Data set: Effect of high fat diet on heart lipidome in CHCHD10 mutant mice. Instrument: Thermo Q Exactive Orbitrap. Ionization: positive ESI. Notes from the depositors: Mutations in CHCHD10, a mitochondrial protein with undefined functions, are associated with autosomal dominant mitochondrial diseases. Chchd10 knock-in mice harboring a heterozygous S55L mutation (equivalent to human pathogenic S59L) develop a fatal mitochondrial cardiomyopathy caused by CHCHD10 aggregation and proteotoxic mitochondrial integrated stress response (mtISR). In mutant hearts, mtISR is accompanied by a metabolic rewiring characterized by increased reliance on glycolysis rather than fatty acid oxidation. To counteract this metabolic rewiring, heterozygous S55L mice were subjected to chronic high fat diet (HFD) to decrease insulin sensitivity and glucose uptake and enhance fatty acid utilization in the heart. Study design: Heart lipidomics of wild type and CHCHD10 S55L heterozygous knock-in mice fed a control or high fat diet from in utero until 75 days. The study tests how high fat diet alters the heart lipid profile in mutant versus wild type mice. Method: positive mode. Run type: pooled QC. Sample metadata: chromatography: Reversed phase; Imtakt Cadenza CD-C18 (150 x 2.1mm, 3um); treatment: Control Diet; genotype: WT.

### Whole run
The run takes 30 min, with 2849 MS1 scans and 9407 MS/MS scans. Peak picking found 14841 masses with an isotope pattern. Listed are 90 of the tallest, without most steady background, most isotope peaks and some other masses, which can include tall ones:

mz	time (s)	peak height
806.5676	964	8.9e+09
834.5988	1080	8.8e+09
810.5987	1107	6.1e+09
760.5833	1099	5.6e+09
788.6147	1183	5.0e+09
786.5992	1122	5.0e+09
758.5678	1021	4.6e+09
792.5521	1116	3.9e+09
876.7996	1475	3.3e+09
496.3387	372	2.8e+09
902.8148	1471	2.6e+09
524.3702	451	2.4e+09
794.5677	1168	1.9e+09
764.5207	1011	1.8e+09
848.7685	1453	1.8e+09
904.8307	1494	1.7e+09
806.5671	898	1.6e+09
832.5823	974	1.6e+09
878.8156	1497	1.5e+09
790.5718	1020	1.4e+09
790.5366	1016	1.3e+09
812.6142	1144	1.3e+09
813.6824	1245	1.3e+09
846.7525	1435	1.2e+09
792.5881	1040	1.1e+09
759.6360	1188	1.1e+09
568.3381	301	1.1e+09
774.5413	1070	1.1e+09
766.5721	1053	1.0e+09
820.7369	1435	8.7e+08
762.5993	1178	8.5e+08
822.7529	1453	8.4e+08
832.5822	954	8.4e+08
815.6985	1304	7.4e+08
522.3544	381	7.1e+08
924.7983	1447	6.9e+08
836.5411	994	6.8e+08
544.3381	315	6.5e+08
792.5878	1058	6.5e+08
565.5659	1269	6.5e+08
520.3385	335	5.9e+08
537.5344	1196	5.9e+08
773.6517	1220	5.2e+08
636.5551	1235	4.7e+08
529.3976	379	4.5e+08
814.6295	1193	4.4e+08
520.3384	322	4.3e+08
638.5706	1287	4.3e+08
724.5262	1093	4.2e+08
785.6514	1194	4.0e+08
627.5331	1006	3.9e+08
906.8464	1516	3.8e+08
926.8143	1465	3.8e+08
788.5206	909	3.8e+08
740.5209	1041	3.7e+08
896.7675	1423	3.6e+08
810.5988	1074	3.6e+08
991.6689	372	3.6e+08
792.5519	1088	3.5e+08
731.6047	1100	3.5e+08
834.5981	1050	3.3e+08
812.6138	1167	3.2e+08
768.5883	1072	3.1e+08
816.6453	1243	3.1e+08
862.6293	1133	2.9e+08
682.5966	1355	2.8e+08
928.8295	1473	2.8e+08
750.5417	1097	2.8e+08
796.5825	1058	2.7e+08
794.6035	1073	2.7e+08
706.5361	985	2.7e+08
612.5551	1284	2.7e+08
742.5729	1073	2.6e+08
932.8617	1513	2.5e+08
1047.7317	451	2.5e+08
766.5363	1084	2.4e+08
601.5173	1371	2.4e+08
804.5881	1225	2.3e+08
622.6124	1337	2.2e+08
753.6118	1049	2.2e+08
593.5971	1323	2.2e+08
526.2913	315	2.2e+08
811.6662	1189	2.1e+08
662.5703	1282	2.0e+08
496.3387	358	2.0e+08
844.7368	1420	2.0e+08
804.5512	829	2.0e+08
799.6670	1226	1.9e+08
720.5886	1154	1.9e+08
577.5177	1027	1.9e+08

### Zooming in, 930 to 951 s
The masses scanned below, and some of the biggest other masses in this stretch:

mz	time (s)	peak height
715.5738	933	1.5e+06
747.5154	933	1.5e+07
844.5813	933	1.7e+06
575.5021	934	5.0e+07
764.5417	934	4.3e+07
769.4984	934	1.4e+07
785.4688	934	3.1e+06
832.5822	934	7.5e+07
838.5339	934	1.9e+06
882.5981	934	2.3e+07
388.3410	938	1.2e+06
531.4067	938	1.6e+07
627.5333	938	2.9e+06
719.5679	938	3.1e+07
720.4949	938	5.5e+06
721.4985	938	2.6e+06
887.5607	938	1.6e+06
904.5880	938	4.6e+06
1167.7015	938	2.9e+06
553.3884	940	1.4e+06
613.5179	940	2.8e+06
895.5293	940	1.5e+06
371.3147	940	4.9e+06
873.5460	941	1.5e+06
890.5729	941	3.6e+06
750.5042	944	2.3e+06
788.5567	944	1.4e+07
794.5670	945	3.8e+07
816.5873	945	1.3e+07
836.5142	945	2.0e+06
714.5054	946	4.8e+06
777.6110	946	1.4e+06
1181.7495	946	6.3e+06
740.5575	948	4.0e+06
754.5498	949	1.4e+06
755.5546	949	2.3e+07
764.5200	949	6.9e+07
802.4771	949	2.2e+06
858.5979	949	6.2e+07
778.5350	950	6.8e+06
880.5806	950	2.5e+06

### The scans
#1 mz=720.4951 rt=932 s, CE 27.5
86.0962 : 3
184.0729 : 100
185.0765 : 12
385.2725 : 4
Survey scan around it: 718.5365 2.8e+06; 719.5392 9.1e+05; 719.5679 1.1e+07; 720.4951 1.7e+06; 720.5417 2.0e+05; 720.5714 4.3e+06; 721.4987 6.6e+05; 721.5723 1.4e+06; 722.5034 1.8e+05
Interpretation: Tentative composition C41H71NO7P+. A better scan would help confirm this. The spectrum may be mixed.
Peak assignments: 385.2725 = C25H37O3+

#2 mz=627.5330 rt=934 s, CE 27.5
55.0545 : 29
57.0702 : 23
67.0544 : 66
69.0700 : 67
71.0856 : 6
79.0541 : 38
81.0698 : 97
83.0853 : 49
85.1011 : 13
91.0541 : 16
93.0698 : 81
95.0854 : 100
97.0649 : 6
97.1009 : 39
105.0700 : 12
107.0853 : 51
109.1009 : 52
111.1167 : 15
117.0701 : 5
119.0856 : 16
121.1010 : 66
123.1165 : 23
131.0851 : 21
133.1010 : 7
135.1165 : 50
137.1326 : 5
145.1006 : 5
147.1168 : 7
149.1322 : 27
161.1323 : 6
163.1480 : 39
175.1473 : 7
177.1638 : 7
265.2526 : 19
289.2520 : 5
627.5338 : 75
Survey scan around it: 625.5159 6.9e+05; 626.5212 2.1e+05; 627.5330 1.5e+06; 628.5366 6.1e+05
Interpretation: Tentative composition C41H71O4+. Class: Glycerolipids.
Peak assignments: 55.0545 = C4H7+; 57.0702 = C4H9+; 67.0544 = C5H7+; 69.0700 = C5H9+; 71.0856 = C5H11+; 79.0541 = C6H7+; 81.0698 = C6H9+; 83.0853 = C6H11+; 85.1011 = C6H13+; 91.0541 = C7H7+; 93.0698 = C7H9+; 95.0854 = C7H11+; 97.0649 = C6H9O+; 97.1009 = C7H13+; 105.0700 = C8H9+; 107.0853 = C8H11+; 109.1009 = C8H13+; 111.1167 = C8H15+; 117.0701 = C9H9+; 119.0856 = C9H11+; 121.1010 = C9H13+; 123.1165 = C9H15+; 131.0851 = C10H11+; 133.1010 = C10H13+; 135.1165 = C10H15+; 137.1326 = C10H17+; 145.1006 = C11H13+; 147.1168 = C11H15+; 149.1322 = C11H17+; 161.1323 = C12H17+; 163.1480 = C12H19+; 175.1473 = C13H19+; 177.1638 = C13H21+; 265.2526 = C18H33O+; 289.2520 = C20H33O+; 627.5338 = C41H71O4+ (precursor)

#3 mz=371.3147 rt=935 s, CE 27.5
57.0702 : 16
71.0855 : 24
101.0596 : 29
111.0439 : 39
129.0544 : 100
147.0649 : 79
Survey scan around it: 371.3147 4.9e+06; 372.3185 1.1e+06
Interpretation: [M+H]+ of Di(2-ethylhexyl) adipate (C22H42O4); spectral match. C(=O)(CCCCC(=O)OCC(CC)CCCC)OCC(CC)CCCC. (Fatty Acyls).
Peak assignments: 57.0702 = C4H9+; 71.0855 = C5H11+; 101.0596 = C5H9O2+; 111.0439 = C6H7O2+; 129.0544 = C6H9O3+; 147.0649 = C6H11O4+

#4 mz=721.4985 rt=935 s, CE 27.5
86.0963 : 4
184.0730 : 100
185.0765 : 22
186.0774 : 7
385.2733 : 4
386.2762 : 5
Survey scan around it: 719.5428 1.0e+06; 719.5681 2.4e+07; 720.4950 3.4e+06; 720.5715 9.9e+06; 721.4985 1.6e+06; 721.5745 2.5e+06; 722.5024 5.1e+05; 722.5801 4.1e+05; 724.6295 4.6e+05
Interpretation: Tentative composition C41H71NO7P+. What was isolated is the M+1 isotope of that ion. The spectrum may be mixed.

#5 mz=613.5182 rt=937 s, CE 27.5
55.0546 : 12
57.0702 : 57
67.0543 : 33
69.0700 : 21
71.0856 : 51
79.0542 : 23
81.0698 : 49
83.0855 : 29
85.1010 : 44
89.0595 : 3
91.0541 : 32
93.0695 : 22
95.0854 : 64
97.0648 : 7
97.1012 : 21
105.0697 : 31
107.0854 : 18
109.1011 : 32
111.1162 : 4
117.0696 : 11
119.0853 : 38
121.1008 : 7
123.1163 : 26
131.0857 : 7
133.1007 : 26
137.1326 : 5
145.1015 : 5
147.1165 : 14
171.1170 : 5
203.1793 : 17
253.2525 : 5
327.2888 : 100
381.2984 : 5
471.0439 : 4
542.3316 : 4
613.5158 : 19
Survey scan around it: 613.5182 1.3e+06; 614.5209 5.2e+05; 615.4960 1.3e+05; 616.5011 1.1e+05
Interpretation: Composition C40H69O4+; not identified further. Class: Glycerolipids.
Peak assignments: 55.0546 = C4H7+; 57.0702 = C4H9+; 67.0543 = C5H7+; 69.0700 = C5H9+; 71.0856 = C5H11+; 79.0542 = C6H7+; 81.0698 = C6H9+; 83.0855 = C6H11+; 85.1010 = C6H13+; 91.0541 = C7H7+; 93.0695 = C7H9+; 95.0854 = C7H11+; 97.0648 = C6H9O+; 97.1012 = C7H13+; 105.0697 = C8H9+; 107.0854 = C8H11+; 109.1011 = C8H13+; 111.1162 = C8H15+; 117.0696 = C9H9+; 119.0853 = C9H11+; 121.1008 = C9H13+; 123.1163 = C9H15+; 131.0857 = C10H11+; 133.1007 = C10H13+; 137.1326 = C10H17+; 145.1015 = C11H13+; 147.1165 = C11H15+; 171.1170 = C13H15+; 203.1793 = C15H23+; 253.2525 = C17H33O+; 327.2888 = C20H39O3+; 381.2984 = C23H41O4+; 613.5158 = C40H69O4+ (precursor)

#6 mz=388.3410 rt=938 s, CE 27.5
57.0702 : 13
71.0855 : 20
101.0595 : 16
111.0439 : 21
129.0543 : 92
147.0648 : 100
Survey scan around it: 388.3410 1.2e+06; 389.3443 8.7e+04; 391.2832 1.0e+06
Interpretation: Composition C22H46NO4+; not identified further. Class: Fatty Acyls.
Peak assignments: 57.0702 = C4H9+; 71.0855 = C5H11+; 101.0595 = C5H9O2+; 111.0439 = C6H7O2+; 129.0543 = C6H9O3+; 147.0648 = C6H11O4+

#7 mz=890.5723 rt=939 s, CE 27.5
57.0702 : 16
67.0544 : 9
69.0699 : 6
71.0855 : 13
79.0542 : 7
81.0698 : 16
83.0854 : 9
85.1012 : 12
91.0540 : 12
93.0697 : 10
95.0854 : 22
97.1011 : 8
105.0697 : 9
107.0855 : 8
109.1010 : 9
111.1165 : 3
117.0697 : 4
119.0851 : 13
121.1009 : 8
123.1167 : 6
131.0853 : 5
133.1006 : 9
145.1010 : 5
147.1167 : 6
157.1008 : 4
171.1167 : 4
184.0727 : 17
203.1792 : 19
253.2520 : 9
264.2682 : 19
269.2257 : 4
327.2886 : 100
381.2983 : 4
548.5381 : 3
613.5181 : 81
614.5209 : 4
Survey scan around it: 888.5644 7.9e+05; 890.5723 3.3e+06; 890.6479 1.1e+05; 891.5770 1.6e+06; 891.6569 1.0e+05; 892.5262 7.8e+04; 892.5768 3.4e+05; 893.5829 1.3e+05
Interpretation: Level 3: PI 37:4 | C46H81O13P | [M+NH4]+. Sum composition; the individual chains are not resolved.
Peak assignments: 57.0702 = C4H9+; 67.0544 = C5H7+; 69.0699 = C5H9+; 71.0855 = C5H11+; 79.0542 = C6H7+; 81.0698 = C6H9+; 83.0854 = C6H11+; 85.1012 = C6H13+; 91.0540 = C7H7+; 93.0697 = C7H9+; 95.0854 = C7H11+; 97.1011 = C7H13+; 105.0697 = C8H9+; 107.0855 = C8H11+; 109.1010 = C8H13+; 117.0697 = C9H9+; 119.0851 = C9H11+; 121.1009 = C9H13+; 123.1167 = C9H15+; 131.0853 = C10H11+; 133.1006 = C10H13+; 145.1010 = C11H13+; 147.1167 = C11H15+; 203.1792 = C15H23+; 253.2520 = C17H33O+; 264.2682 = C18H34N+; 269.2257 = C20H29+; 327.2886 = C20H39O3+; 613.5181 = C40H69O4+

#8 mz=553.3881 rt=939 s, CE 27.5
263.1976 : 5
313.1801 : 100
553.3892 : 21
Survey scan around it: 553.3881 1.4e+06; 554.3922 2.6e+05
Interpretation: Likely CCCCCCCCCCCCOC(=O)CCSCCC(=O)OCCCCCCC(O)CCCCC or a close isomer (C30H58O5S, [M+Na]+). Class: Carboxylic acids and derivatives. This ion alone may not settle the call.
Peak assignments: 263.1976 = C15H28NaO2+; 313.1801 = C15H30NaO3S+; 553.3892 = C30H58NaO5S+ (precursor)

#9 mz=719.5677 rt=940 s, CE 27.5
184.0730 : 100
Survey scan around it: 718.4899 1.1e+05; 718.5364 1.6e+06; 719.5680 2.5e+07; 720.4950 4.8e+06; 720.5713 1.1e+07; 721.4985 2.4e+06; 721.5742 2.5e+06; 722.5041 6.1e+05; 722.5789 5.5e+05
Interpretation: Likely formula C39H79N2O7P ([M+H]+, ion C39H80N2O7P+).

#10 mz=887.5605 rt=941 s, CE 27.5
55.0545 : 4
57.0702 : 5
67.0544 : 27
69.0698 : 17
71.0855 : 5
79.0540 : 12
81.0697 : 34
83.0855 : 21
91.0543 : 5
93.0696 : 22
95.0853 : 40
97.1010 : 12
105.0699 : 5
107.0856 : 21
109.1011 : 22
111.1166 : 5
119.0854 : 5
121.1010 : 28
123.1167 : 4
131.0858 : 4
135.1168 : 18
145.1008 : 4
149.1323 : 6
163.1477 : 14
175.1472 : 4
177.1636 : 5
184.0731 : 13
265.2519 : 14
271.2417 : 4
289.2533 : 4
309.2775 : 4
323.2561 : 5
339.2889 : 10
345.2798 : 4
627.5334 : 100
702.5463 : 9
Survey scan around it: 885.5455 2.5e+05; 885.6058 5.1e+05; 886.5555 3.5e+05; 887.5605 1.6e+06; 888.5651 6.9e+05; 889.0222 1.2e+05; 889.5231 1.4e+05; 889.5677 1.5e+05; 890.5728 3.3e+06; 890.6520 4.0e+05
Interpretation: Likely formula C47H83O13P ([M+H]+, ion C47H84O13P+). Class: Glycerophospholipids.
Peak assignments: 55.0545 = C4H7+; 57.0702 = C4H9+; 67.0544 = C5H7+; 69.0698 = C5H9+; 71.0855 = C5H11+; 79.0540 = C6H7+; 81.0697 = C6H9+; 83.0855 = C6H11+; 91.0543 = C7H7+; 93.0696 = C7H9+; 95.0853 = C7H11+; 97.1010 = C7H13+; 105.0699 = C8H9+; 107.0856 = C8H11+; 109.1011 = C8H13+; 111.1166 = C8H15+; 119.0854 = C9H11+; 121.1010 = C9H13+; 135.1168 = C10H15+; 149.1323 = C11H17+; 163.1477 = C12H19+; 177.1636 = C13H21+; 265.2519 = C18H33O+; 339.2889 = C21H39O3+; 627.5334 = C41H71O4+

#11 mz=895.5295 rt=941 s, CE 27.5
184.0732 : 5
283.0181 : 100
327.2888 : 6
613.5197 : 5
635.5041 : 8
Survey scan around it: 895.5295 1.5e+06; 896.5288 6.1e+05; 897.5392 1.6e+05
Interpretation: Elutes with scan 7, and together they fit one molecule, C46H81O13P, as [M+NH4]+ there and [M+Na]+ here. That would make the ion C46H81NaO13P+.
Peak assignments: 283.0181 = C6H13NaO9P+; 327.2888 = C20H39O3+; 613.5197 = C40H69O4+; 635.5041 = C42H67O4+

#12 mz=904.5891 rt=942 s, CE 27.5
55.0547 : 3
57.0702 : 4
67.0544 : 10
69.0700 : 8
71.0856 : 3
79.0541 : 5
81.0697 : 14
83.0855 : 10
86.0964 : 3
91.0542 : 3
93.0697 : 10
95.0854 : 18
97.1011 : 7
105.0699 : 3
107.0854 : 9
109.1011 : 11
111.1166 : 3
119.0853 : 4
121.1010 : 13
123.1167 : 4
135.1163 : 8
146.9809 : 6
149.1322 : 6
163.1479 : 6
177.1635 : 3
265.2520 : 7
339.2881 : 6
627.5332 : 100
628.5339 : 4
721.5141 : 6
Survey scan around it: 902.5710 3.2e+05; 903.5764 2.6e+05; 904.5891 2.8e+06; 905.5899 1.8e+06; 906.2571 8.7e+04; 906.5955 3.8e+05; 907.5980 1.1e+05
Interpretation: Appears at about the same time as scan 10, and the two masses fit one molecule, C47H83O13P, as [M+H]+ there and [M+NH4]+ here. So this ion is probably C47H87NO13P+.
Peak assignments: 67.0544 = C5H7+; 69.0700 = C5H9+; 79.0541 = C6H7+; 81.0697 = C6H9+; 83.0855 = C6H11+; 93.0697 = C7H9+; 95.0854 = C7H11+; 97.1011 = C7H13+; 107.0854 = C8H11+; 109.1011 = C8H13+; 121.1010 = C9H13+; 123.1167 = C9H15+; 135.1163 = C10H15+; 149.1322 = C11H17+; 163.1479 = C12H19+; 265.2520 = C18H33O+; 339.2881 = C21H39O3+; 627.5332 = C41H71O4+; 721.5141 = C42H74O7P+

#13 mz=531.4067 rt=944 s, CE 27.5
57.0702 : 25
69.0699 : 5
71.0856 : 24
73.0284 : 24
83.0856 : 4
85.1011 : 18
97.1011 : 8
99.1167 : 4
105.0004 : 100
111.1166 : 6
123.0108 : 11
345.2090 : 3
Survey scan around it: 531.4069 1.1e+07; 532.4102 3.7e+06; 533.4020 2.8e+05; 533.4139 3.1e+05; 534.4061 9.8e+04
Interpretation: Elutes with scan 8, and together they fit one molecule, C30H58O5S, as [M+Na]+ there and [M+H]+ here. C30H58O5S, [M+H]+: CCCCCCCCCCCCOC(=O)CCSCCC(=O)OCCCCCCC(O)CCCCC or an isomer (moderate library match). Chain isomers are possible. Belongs to Carboxylic acids and derivatives.
Peak assignments: 71.0856 = C5H11+; 73.0284 = C3H5O2+; 83.0856 = C6H11+; 85.1011 = C6H13+; 97.1011 = C7H13+; 99.1167 = C7H15+; 105.0004 = C3H5O2S+; 111.1166 = C8H15+; 123.0108 = C3H7O3S+; 345.2090 = C18H33O4S+

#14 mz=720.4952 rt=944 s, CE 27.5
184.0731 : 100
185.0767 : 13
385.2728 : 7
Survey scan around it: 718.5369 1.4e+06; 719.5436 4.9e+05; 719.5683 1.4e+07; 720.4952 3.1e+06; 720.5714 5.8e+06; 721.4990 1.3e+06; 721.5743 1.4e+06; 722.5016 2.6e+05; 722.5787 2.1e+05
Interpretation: Likely formula C41H70NO7P ([M+H]+, ion C41H71NO7P+). Class: Glycerophospholipids. The spectrum may be mixed.
Peak assignments: 385.2728 = C25H37O3+

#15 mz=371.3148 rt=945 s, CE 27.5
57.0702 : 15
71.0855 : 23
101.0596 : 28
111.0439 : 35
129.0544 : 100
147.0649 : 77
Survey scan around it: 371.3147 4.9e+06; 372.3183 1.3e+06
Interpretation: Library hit: Di(2-ethylhexyl) adipate; C22H42O4; [M+H]+; CCCCC(CC)COC(=O)CCCCC(=O)OCC(CC)CCCC. Belongs to Fatty Acyls.
Peak assignments: 57.0702 = C4H9+; 71.0855 = C5H11+; 101.0596 = C5H9O2+; 111.0439 = C6H7O2+; 129.0544 = C6H9O3+; 147.0649 = C6H11O4+

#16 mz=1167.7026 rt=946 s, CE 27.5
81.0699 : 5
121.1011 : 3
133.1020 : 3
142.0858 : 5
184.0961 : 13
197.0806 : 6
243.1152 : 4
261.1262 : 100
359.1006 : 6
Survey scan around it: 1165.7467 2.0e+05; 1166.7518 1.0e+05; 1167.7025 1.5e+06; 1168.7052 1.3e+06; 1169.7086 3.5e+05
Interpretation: By mass alone: 142.0858 C7H12NO2+, 81.0699 C6H9+.

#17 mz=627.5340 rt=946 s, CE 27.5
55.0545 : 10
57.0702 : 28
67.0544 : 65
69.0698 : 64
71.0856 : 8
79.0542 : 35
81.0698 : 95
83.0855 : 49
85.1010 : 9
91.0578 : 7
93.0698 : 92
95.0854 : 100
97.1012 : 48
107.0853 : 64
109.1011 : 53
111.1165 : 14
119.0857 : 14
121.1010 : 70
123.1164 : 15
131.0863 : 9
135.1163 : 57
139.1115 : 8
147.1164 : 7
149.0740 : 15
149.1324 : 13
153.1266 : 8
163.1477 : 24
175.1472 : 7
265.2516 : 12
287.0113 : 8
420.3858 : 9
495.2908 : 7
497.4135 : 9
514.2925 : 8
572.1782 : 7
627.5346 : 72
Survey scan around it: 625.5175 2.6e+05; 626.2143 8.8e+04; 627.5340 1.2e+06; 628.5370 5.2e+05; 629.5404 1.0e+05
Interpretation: Likely formula C41H72O5 ([M+H-H2O]+, ion C41H71O4+). Class: Glycerolipids.
Peak assignments: 55.0545 = C4H7+; 57.0702 = C4H9+; 67.0544 = C5H7+; 69.0698 = C5H9+; 71.0856 = C5H11+; 79.0542 = C6H7+; 81.0698 = C6H9+; 83.0855 = C6H11+; 85.1010 = C6H13+; 93.0698 = C7H9+; 95.0854 = C7H11+; 97.1012 = C7H13+; 107.0853 = C8H11+; 109.1011 = C8H13+; 111.1165 = C8H15+; 119.0857 = C9H11+; 121.1010 = C9H13+; 123.1164 = C9H15+; 131.0863 = C10H11+; 135.1163 = C10H15+; 139.1115 = C9H15O+; 147.1164 = C11H15+; 149.1324 = C11H17+; 153.1266 = C10H17O+; 163.1477 = C12H19+; 175.1472 = C13H19+; 265.2516 = C18H33O+; 627.5346 = C41H71O4+ (precursor)

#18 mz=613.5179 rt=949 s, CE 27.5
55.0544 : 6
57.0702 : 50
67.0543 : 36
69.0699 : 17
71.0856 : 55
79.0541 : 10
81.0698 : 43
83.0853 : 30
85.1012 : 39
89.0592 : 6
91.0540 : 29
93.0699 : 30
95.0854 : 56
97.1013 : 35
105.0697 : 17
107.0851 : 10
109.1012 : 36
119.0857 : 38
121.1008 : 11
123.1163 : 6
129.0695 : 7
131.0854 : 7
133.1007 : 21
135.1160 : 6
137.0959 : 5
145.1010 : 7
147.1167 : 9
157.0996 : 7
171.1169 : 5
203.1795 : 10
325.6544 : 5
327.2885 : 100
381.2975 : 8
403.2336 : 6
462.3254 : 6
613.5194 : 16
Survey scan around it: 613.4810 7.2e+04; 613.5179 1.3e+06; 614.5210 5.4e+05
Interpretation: Comes out with scan 7, which has this ion among its fragments, so it may be a piece formed before the scan. From this scan alone: Composition C40H69O4+; not identified further. Class: Glycerolipids.
Peak assignments: 55.0544 = C4H7+; 57.0702 = C4H9+; 67.0543 = C5H7+; 69.0699 = C5H9+; 71.0856 = C5H11+; 79.0541 = C6H7+; 81.0698 = C6H9+; 83.0853 = C6H11+; 85.1012 = C6H13+; 91.0540 = C7H7+; 93.0699 = C7H9+; 95.0854 = C7H11+; 97.1013 = C7H13+; 105.0697 = C8H9+; 107.0851 = C8H11+; 109.1012 = C8H13+; 119.0857 = C9H11+; 121.1008 = C9H13+; 123.1163 = C9H15+; 129.0695 = C10H9+; 131.0854 = C10H11+; 133.1007 = C10H13+; 135.1160 = C10H15+; 137.0959 = C9H13O+; 145.1010 = C11H13+; 147.1167 = C11H15+; 171.1169 = C13H15+; 203.1795 = C15H23+; 327.2885 = C20H39O3+; 613.5194 = C40H69O4+ (precursor)

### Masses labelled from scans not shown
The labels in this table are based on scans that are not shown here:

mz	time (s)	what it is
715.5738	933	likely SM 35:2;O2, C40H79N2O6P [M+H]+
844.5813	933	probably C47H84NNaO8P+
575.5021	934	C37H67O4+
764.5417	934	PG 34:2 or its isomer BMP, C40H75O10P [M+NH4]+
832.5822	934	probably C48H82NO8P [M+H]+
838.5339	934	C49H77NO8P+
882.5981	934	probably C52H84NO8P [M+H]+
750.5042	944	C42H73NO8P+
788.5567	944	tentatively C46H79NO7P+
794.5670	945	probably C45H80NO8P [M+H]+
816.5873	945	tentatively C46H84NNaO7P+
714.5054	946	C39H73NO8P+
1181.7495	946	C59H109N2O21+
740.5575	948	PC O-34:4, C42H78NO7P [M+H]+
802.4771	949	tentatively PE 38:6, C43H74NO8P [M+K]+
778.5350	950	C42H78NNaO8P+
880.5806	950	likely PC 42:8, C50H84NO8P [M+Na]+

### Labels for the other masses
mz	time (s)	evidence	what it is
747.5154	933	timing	probably [M+H]+ of the molecule that gives 764.5417 (PG 34:2 or its isomer BMP)
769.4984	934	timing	probably [M+Na]+ of the molecule that gives 764.5417 (PG 34:2 or its isomer BMP)
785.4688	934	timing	probably [M+K]+ of the molecule that gives 764.5417 (PG 34:2 or its isomer BMP)
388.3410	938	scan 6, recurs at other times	C22H46NO4+ (perhaps background, or a peak's tail)
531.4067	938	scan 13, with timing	probably [M+H]+ of the molecule that gives 553.3884 (likely CCCCCCCCCCCCOC(=O)CCSCCC(=O)OCCCCCCC(O)CCCCC or an isomer), usually a lab contaminant
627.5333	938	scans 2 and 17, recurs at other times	probably C41H72O5 [M+H-H2O]+ (perhaps background, or a peak's tail)
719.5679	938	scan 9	probably C39H79N2O7P [M+H]+
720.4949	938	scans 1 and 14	probably C41H70NO7P [M+H]+ (the spectrum may be mixed)
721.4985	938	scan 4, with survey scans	probably an isotope peak of 720.4949
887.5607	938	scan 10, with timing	probably [M+H]+ of the molecule that gives 904.5880 (C47H83O13P)
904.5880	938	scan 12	probably C47H83O13P [M+NH4]+
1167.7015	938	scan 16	unknown
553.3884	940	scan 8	likely CCCCCCCCCCCCOC(=O)CCSCCC(=O)OCCCCCCC(O)CCCCC or an isomer, C30H58O5S [M+Na]+, usually a lab contaminant
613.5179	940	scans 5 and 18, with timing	C40H69O4+, probably an in-source fragment of the molecule that gives 890.5729 (PI 37:4)
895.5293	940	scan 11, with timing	probably [M+Na]+ of the molecule that gives 890.5729 (PI 37:4)
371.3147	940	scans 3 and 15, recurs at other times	putatively Di(2-ethylhexyl) adipate, C22H42O4 [M+H]+, usually a lab contaminant (perhaps background, or a peak's tail)
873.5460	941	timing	probably [M+H]+ of the molecule that gives 890.5729 (PI 37:4)
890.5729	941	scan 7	PI 37:4, C46H81O13P [M+NH4]+
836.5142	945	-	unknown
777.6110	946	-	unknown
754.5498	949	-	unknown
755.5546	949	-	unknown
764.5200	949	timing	probably [M+H]+ of the molecule that gives 802.4771 (tentatively PE 38:6)
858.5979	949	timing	probably [M+H]+ of the molecule that gives 880.5806 (likely PC 42:8)

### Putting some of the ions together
- At 934 s, 4 masses probably come from one molecule, PG 34:2 or its isomer BMP (C40H75O10P): 764.5417 [M+NH4]+, 747.5154 [M+H]+, 769.4984 [M+Na]+ and 785.4688 [M+K]+.
- At 938 s, 2 masses probably come from one molecule, C47H83O13P: 904.5880 [M+NH4]+ and 887.5607 [M+H]+.
- At 940 s, 2 masses probably come from one molecule, likely CCCCCCCCCCCCOC(=O)CCSCCC(=O)OCCCCCCC(O)CCCCC or an isomer (C30H58O5S), usually a lab contaminant: 553.3884 [M+Na]+ and 531.4067 [M+H]+.
- At 941 s, 4 masses probably come from one molecule, PI 37:4 (C46H81O13P): 890.5729 [M+NH4]+, 873.5460 [M+H]+, 895.5293 [M+Na]+ and 613.5179 fragment.
- At 949 s, 2 masses probably come from one molecule, tentatively PE 38:6 (C43H74NO8P): 802.4771 [M+K]+ and 764.5200 [M+H]+.
- At 950 s, 2 masses probably come from one molecule, likely PC 42:8 (C50H84NO8P): 880.5806 [M+Na]+ and 858.5979 [M+H]+.